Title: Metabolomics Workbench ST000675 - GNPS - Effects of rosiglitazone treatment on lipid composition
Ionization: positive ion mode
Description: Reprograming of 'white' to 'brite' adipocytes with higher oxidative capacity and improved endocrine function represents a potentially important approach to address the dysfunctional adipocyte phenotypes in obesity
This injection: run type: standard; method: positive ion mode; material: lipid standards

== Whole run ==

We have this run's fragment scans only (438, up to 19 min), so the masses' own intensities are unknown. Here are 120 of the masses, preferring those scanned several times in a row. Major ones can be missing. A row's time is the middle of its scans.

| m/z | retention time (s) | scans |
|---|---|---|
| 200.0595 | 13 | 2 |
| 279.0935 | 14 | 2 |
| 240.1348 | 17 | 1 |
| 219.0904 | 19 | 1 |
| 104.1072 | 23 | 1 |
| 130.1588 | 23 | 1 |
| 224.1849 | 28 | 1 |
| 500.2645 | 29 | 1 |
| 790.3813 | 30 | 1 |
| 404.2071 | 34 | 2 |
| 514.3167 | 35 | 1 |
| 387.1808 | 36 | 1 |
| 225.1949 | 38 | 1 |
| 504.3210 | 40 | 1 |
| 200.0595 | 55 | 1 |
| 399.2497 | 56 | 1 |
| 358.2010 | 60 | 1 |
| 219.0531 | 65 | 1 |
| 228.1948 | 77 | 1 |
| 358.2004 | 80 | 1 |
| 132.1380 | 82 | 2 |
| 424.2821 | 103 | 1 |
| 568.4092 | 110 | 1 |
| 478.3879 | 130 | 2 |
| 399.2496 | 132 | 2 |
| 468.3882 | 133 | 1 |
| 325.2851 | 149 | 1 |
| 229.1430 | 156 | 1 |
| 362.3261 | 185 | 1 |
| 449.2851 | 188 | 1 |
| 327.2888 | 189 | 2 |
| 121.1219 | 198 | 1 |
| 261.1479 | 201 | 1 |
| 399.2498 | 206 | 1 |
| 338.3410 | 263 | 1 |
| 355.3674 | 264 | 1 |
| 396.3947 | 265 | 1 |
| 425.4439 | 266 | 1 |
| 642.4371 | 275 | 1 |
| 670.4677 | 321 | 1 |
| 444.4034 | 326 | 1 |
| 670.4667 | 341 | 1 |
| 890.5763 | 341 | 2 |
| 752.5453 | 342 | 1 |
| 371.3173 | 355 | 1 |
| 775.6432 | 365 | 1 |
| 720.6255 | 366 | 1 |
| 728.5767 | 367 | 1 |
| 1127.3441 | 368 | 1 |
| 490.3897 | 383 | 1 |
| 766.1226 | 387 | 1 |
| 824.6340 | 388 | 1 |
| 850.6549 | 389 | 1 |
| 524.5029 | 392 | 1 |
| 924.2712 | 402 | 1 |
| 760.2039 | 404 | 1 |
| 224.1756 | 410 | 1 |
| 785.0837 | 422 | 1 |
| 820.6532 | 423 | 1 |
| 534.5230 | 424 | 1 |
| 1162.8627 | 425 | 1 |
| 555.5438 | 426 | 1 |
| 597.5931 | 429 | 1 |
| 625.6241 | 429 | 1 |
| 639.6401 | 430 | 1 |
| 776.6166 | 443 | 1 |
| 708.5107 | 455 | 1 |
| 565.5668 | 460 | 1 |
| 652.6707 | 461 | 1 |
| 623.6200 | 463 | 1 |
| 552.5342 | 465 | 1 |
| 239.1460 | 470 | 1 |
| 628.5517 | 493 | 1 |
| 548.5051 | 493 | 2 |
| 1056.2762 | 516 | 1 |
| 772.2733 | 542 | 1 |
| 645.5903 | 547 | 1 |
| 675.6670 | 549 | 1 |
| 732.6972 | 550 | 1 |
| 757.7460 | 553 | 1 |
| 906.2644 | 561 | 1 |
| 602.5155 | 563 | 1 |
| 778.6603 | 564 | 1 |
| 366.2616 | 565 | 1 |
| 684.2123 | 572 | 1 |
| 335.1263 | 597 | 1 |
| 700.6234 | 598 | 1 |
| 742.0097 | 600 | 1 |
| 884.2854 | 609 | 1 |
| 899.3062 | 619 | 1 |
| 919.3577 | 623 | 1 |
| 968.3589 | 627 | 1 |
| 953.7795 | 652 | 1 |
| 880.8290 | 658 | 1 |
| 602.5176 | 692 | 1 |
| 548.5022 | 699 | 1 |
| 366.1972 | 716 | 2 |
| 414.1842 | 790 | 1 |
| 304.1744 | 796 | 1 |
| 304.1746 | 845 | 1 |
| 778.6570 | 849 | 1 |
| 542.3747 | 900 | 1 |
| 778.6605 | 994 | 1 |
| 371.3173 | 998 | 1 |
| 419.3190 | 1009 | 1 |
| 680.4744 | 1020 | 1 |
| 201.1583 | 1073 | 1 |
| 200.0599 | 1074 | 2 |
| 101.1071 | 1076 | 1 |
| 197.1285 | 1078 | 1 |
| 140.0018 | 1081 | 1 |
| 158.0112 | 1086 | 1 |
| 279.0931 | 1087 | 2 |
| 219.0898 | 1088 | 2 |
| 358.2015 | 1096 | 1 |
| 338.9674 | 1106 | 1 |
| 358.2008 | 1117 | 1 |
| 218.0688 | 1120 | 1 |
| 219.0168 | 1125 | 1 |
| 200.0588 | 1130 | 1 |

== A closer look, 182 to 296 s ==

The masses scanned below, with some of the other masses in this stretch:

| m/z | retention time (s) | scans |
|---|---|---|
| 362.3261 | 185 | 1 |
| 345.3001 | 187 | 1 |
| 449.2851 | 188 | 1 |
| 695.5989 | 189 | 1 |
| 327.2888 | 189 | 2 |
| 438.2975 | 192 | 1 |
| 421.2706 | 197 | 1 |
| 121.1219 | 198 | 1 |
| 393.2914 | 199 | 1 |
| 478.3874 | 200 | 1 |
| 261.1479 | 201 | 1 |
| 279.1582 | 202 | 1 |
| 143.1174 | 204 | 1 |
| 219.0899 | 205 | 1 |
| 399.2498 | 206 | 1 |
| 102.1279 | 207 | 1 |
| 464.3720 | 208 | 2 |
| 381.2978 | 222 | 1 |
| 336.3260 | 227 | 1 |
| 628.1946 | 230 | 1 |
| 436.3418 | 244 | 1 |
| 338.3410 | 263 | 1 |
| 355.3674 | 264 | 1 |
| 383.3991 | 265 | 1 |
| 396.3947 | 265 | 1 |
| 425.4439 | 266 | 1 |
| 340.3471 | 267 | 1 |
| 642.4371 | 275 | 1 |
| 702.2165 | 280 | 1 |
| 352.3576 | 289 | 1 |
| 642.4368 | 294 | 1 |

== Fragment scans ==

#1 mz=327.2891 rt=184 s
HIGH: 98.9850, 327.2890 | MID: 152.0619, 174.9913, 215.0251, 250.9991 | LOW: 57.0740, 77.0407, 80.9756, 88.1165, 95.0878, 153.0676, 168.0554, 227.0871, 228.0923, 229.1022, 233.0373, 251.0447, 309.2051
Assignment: Best ion formula, uncertain: C20H39O3+. Another ion of the same compound would help confirm this.

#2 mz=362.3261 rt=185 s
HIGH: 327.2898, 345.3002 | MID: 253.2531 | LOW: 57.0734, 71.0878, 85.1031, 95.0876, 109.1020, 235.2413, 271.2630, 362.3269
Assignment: Probably MG 17:0, C20H40O4, as [M+NH4]+. Estimated probability 0.83.
Peak assignments:
362.3269 precursor
345.3002 C20H41O4+ loss of NH3
327.2898 C20H39O3+ loss of H2O + NH3
271.2630 C17H35O2+ loss of C3H9NO2
253.2531 C17H33O+

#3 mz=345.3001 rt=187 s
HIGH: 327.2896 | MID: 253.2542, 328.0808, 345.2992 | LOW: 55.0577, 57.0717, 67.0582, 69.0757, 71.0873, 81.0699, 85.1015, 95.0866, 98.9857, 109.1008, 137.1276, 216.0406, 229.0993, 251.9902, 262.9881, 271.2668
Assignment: Comes out with scan 2, and together they fit one molecule, C20H40O4, as [M+NH4]+ there and [M+H]+ here. Tentatively the lipid MG 17:0 (C20H40O4, [M+H]+). A better scan would help confirm this. Estimated probability 0.50.
Peak assignments:
345.2992 precursor
327.2896 C20H39O3+ loss of H2O
253.2542 C17H33O+ loss of C3H8O3
109.1008 C8H13+
71.0873 C5H11+

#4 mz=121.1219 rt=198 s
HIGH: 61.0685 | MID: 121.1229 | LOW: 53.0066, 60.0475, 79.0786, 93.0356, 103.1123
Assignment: Best ion formula, uncertain: C6H17O2+. Much of the strong signal is not assigned to this ion.

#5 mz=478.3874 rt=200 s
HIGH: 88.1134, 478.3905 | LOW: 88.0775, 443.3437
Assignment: Ion formula C29H52NO4+; adduct and structure open. A better scan would help confirm this. Estimated probability 0.95.
Peak assignments:
478.3905 precursor
88.1134 C5H14N+
88.0775 C4H10NO+

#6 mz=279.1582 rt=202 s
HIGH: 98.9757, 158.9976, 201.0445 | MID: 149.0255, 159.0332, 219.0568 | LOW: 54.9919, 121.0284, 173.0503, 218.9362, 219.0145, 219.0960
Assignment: Probably not a sample metabolite as such: calcium adduct ion, CaC10H27N2O4+. Estimated probability 0.73.

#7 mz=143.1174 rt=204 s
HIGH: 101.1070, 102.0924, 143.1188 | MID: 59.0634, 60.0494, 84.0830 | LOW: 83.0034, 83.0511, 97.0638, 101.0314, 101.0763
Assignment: Ion formula C7H15N2O+; adduct and structure open.

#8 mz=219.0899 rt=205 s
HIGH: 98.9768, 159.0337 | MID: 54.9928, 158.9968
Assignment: Likely metal adduct ion. Estimated probability 0.71.

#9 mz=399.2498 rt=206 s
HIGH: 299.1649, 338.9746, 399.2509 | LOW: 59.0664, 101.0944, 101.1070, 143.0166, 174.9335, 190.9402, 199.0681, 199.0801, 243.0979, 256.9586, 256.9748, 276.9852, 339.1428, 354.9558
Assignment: Best ion formula, uncertain: C18H40O7P+.

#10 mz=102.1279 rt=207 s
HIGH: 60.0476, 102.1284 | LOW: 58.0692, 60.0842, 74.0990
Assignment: Best ion formula, uncertain: C6H16N+.

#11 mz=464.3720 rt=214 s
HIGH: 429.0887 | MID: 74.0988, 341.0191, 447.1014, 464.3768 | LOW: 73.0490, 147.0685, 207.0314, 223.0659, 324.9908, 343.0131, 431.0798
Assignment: Likely siloxane background ion. Estimated probability 0.95.

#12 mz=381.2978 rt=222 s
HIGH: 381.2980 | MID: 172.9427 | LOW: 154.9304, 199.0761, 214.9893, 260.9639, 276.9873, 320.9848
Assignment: Best ion formula, uncertain: C21H42NaO4+. Another ion of the same compound would help confirm this.

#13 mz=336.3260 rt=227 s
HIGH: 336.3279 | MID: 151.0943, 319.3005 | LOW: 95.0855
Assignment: Best ion formula, uncertain: C22H42NO+. Estimated probability 0.89.
Peak assignments:
336.3279 precursor
319.3005 C22H39O+ loss of NH3
95.0855 C7H11+

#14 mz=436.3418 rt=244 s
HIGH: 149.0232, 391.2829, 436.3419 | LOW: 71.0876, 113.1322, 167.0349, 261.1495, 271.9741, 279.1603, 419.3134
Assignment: C26H46NO4+; most likely C26H42O4 as [M+NH4]+. No structure assigned. Estimated probability 0.94.
Peak assignments:
436.3419 precursor
391.2829 C24H39O4+ loss of C2H7N
279.1603 C16H23O4+
167.0349 C8H7O4+
149.0232 C8H5O3+
113.1322 C8H17+

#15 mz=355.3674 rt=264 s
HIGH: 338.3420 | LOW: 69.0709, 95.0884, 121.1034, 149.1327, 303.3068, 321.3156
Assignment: Tentatively the lipid FA 22:1 amide (C22H43NO, [M+NH4]+). Another ion of the same compound would help confirm this. Estimated probability 0.57.
Peak assignments:
338.3420 C22H44NO+ loss of NH3

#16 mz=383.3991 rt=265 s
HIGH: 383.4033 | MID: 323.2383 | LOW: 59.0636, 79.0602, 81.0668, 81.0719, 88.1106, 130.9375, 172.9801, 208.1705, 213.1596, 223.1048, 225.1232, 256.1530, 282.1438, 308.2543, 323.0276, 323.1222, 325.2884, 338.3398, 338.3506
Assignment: Best ion formula, uncertain: C24H51N2O+. A better scan would help confirm this.

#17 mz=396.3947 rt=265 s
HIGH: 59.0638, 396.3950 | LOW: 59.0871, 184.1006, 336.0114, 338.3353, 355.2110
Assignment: Best ion formula, uncertain: C24H50N3O+. Another ion of the same compound would help confirm this.

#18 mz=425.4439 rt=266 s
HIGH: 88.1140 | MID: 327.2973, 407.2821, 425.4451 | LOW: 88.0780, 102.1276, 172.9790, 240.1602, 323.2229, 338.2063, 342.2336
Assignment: Best ion formula, uncertain: C27H57N2O+. A better scan would help confirm this. Much of the strong signal is not assigned to this ion.

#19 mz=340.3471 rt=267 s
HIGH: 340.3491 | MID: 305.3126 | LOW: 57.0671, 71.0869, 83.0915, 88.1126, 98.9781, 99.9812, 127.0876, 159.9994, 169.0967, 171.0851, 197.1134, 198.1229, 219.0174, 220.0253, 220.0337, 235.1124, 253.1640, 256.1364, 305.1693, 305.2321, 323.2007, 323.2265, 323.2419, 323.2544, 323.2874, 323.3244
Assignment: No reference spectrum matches. No confident formula. Losses from the precursor: H2O + NH3 to 305.3126. Fragments with one fitting formula: 88.1126 C5H14N+, 71.0869 C5H11+.

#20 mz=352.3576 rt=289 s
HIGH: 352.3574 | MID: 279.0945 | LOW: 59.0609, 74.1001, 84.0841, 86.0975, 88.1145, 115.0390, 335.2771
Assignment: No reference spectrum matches. No confident formula. Fragments with one fitting formula: 86.0975 C5H12N+, 59.0609 C2H7N2+.

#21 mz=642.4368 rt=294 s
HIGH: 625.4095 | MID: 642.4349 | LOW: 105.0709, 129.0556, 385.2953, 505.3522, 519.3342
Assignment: Best ion formula, uncertain: C38H60NO7+. Estimated probability 0.51.
Ranked candidates for C38H56O7 [M+NH4]+:
CCCCCCCCCCCCCCCC(=O)OCC(O)C1OC(c2ccc(C)cc2)OC2COC(c3ccc(C)cc3)OC21 (in silico): 0.10
something else: 0.90
Peak assignments:
642.4349 precursor
625.4095 C38H57O7+ loss of NH3
505.3522 C30H49O6+
385.2953 C22H41O5+
105.0709 C8H9+

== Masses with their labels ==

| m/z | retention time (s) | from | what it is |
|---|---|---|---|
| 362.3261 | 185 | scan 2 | likely MG 17:0, C20H40O4 [M+NH4]+ |
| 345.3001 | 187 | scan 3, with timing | probably [M+H]+ of the molecule that gives 362.3261 (likely MG 17:0) |
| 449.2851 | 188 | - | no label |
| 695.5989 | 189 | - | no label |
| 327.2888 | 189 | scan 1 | tentatively C20H39O3+ |
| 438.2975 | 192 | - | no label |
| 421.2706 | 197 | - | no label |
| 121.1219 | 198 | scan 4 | tentatively C6H17O2+ (the spectrum may be mixed) |
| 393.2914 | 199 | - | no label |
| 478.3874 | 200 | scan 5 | probably C29H52NO4+ |
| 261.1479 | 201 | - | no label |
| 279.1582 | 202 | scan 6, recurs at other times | probably a calcium adduct ion (perhaps background, or a peak's tail) |
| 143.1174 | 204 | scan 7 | probably C7H15N2O+ |
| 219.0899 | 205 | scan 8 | probably a metal adduct ion |
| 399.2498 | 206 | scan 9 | tentatively C18H40O7P+ |
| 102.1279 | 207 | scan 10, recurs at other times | tentatively C6H16N+ (perhaps background, or a peak's tail) |
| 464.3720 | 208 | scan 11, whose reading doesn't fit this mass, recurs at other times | no label (perhaps background, or a peak's tail) |
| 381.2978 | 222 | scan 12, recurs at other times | tentatively C21H42NaO4+ (perhaps background, or a peak's tail) |
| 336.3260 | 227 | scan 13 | tentatively C22H42NO+ |
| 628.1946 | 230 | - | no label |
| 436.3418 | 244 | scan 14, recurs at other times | probably C26H42O4 [M+NH4]+ (perhaps background, or a peak's tail) |
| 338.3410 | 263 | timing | probably [M+H]+ of the molecule that gives 355.3674 (tentatively FA 22:1 amide), usually a lab contaminant |
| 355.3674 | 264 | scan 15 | tentatively FA 22:1 amide, C22H43NO [M+NH4]+, usually a lab contaminant |
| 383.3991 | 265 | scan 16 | tentatively C24H51N2O+ |
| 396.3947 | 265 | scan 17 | tentatively C24H50N3O+ |
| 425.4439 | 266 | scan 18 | tentatively C27H57N2O+ (the spectrum may be mixed) |
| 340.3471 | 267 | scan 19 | no label |
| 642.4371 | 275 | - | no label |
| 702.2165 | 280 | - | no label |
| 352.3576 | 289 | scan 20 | no label |
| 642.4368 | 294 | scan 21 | tentatively C38H60NO7+ |

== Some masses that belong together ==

- At 185 s, 2 masses probably come from one molecule, likely MG 17:0 (C20H40O4): 362.3261 [M+NH4]+ and 345.3001 [M+H]+.
- At 264 s, 2 masses probably come from one molecule, tentatively FA 22:1 amide (C22H43NO), usually a lab contaminant: 355.3674 [M+NH4]+ and 338.3410 [M+H]+.